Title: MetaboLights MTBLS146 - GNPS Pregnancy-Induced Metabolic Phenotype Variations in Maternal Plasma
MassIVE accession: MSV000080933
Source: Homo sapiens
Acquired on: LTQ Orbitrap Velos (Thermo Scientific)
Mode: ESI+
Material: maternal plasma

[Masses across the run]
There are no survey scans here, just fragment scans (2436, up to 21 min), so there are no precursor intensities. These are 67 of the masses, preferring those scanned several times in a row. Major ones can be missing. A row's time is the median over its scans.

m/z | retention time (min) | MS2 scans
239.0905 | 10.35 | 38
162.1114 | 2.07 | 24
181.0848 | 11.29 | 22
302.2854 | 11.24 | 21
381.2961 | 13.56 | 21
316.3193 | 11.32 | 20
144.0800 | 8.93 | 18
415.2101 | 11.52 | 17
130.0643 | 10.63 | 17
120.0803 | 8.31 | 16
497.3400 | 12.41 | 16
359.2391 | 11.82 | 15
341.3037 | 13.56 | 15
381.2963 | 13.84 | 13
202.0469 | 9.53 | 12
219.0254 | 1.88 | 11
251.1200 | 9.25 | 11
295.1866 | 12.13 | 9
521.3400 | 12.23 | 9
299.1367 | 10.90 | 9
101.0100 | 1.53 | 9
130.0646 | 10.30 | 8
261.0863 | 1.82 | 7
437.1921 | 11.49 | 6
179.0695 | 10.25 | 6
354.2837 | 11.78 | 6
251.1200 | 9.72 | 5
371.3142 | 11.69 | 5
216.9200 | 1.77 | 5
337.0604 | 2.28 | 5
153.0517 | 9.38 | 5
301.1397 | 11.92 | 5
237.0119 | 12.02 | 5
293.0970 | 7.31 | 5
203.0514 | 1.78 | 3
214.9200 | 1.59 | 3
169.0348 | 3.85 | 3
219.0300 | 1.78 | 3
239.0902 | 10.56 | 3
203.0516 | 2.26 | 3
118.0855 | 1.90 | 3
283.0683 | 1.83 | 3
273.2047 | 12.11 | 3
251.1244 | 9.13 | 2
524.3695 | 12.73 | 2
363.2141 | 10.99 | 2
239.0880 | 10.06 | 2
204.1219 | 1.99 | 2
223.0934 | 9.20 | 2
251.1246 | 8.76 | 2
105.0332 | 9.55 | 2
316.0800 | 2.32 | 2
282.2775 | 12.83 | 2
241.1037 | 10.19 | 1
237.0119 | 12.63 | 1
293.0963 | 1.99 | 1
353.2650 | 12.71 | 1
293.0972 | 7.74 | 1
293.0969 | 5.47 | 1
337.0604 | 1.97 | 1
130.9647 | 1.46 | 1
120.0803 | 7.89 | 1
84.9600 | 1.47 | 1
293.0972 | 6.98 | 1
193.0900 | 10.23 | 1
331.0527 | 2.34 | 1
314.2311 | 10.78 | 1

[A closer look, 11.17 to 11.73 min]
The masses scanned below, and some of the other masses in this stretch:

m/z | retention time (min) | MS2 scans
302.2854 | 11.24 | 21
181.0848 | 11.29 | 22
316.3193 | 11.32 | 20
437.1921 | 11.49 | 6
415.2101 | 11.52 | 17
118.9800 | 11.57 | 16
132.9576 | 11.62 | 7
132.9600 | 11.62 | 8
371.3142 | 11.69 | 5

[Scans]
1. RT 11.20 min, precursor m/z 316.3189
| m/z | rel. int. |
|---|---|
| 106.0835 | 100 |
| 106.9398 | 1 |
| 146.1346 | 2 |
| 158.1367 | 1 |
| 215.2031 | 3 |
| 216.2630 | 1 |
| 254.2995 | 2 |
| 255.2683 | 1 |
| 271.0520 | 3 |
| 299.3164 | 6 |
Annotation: Ion formula probably C19H42NO2+. A better scan would help confirm this. Some main peaks are unassigned, so the spectrum may be mixed.

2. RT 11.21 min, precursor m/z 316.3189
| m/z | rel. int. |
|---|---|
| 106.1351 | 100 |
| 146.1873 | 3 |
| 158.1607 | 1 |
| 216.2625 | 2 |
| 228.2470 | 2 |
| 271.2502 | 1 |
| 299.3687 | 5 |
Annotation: Ion formula probably C19H42NO2+. A better scan would help confirm this. Some main peaks are unassigned, so the spectrum may be mixed.

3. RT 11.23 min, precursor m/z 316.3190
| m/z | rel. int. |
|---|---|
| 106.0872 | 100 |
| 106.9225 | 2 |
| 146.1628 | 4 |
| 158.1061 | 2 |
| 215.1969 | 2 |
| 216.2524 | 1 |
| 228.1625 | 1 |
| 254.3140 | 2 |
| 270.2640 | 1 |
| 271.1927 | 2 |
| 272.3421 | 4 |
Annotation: Ion formula probably C19H42NO2+. A better scan would help confirm this.

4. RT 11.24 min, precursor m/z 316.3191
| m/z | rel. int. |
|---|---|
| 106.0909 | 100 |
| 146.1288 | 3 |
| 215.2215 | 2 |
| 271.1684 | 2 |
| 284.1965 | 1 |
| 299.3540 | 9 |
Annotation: Ion formula probably C19H42NO2+. A better scan would help confirm this. Some main peaks are unassigned, so the spectrum may be mixed.

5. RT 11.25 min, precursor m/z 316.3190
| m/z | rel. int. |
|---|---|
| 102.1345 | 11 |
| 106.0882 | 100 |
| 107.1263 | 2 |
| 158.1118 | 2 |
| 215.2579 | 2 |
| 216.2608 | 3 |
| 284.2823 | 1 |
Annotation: Ion formula probably C19H42NO2+. A better scan would help confirm this. Some main peaks are unassigned, so the spectrum may be mixed.

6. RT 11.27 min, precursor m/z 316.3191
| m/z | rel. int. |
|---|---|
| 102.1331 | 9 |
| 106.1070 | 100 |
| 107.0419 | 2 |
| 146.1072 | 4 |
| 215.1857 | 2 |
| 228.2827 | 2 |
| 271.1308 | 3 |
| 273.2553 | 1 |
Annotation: Ion formula probably C19H42NO2+. A better scan would help confirm this. Some main peaks are unassigned, so the spectrum may be mixed.

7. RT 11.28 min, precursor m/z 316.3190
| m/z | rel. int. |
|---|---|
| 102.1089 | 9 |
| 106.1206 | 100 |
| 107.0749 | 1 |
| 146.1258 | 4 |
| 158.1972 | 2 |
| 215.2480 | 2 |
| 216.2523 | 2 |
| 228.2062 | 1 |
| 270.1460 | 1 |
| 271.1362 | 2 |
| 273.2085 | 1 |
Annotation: Ion formula probably C19H42NO2+. A better scan would help confirm this. Some main peaks are unassigned, so the spectrum may be mixed.

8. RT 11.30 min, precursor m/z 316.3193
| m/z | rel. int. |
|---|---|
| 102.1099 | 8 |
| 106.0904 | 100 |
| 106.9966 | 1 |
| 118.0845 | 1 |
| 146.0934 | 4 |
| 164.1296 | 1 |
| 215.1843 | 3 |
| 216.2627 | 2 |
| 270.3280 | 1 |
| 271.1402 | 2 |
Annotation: Ion formula probably C19H42NO2+. Some main peaks are unassigned, so the spectrum may be mixed.

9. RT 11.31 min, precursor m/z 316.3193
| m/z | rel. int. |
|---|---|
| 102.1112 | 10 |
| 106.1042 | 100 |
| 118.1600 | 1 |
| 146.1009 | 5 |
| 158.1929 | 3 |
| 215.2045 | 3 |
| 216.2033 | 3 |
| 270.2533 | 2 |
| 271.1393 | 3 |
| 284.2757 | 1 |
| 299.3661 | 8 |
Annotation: Ion formula probably C19H42NO2+. A better scan would help confirm this. Some main peaks are unassigned, so the spectrum may be mixed.

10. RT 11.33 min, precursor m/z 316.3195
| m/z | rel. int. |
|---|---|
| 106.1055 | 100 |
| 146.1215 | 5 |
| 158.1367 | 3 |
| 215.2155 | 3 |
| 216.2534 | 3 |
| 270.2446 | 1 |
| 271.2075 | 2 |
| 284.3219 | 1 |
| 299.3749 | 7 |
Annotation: Ion formula probably C19H42NO2+. A better scan would help confirm this. Some main peaks are unassigned, so the spectrum may be mixed.

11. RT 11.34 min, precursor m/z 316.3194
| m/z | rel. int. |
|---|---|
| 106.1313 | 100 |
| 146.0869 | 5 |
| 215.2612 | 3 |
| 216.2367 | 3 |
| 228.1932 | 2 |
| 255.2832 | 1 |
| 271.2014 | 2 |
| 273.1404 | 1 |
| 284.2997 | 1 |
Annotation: Ion formula probably C19H42NO2+. A better scan would help confirm this. Some main peaks are unassigned, so the spectrum may be mixed.

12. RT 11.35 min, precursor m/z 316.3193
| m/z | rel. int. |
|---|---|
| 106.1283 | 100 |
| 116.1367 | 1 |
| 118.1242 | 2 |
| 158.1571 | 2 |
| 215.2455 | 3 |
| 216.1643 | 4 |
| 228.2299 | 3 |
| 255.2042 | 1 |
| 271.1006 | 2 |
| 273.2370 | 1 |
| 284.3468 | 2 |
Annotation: Ion formula probably C19H42NO2+. A better scan would help confirm this. Some main peaks are unassigned, so the spectrum may be mixed.

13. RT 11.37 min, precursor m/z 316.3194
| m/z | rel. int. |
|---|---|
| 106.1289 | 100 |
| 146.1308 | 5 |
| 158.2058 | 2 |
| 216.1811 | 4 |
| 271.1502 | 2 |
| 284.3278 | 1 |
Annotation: Ion formula probably C19H42NO2+. A better scan would help confirm this. Some main peaks are unassigned, so the spectrum may be mixed.

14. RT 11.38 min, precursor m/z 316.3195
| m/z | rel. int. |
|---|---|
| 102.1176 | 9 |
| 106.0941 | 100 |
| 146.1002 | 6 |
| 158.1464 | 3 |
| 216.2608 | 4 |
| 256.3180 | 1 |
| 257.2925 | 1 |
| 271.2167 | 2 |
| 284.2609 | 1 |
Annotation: Ion formula probably C19H42NO2+. A better scan would help confirm this. Some main peaks are unassigned, so the spectrum may be mixed.

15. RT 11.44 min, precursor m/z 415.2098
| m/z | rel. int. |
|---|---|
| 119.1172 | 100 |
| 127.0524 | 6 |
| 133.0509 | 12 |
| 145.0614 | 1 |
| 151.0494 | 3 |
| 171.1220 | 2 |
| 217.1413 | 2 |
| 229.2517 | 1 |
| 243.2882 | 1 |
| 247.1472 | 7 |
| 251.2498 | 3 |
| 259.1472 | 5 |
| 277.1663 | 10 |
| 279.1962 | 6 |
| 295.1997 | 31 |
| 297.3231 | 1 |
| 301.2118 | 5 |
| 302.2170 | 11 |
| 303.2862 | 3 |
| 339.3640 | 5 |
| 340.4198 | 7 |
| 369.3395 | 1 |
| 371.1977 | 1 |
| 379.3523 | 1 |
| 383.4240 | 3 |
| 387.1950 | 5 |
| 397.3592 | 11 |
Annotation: Ion formula probably C24H31O6+. A better scan would help confirm this. Some main peaks are unassigned, so the spectrum may be mixed.

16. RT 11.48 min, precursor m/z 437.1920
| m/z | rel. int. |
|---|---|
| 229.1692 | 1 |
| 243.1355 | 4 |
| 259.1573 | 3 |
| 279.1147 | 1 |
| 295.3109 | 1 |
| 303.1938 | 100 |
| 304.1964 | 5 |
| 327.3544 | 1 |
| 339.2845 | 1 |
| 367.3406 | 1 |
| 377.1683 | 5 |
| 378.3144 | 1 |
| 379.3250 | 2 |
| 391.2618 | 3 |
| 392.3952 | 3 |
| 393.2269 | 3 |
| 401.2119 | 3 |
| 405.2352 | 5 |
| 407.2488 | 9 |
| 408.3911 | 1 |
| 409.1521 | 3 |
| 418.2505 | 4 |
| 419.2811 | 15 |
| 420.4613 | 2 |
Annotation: Ion formula probably C24H30NaO6+. This ion alone may not settle the call.

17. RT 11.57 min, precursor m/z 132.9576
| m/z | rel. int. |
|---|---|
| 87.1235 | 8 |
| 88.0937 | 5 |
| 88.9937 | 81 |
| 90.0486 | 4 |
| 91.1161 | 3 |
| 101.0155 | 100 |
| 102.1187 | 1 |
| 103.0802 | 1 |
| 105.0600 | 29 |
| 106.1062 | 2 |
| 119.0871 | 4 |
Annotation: Reads as inorganic or metal-containing ion. A better scan would help confirm this.

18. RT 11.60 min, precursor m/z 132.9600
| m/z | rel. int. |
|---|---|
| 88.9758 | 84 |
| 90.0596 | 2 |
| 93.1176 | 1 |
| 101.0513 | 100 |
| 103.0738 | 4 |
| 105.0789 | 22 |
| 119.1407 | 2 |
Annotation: Reads as inorganic or metal-containing ion. A better scan would help confirm this.

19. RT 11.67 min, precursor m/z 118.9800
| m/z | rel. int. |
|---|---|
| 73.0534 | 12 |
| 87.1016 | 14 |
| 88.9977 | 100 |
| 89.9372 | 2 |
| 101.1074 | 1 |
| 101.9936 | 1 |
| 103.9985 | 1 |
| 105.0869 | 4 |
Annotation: Reads as inorganic or metal-containing ion. A better scan would help confirm this.

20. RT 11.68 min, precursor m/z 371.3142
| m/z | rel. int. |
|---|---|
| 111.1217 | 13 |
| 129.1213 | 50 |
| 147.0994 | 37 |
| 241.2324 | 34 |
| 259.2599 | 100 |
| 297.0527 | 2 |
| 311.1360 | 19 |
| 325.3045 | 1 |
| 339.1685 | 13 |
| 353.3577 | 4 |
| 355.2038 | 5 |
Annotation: Ion formula probably C22H43O4+. A better scan would help confirm this. Some main peaks are unassigned, so the spectrum may be mixed.

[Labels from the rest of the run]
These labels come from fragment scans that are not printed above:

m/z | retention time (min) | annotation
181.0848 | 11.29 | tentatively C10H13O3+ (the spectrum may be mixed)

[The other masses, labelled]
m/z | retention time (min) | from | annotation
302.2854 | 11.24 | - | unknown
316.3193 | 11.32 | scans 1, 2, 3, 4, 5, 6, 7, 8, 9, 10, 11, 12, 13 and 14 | tentatively C19H42NO2+ (the spectrum may be mixed)
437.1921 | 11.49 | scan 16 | tentatively C24H30NaO6+
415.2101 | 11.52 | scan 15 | tentatively C24H31O6+ (the spectrum may be mixed)
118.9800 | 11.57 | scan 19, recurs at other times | probably an inorganic or metal-containing ion (perhaps background, or a peak's tail)
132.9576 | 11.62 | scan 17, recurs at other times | probably an inorganic or metal-containing ion (perhaps background, or a peak's tail)
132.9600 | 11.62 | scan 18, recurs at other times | probably an inorganic or metal-containing ion (perhaps background, or a peak's tail)
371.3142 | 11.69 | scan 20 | tentatively C22H43O4+ (the spectrum may be mixed)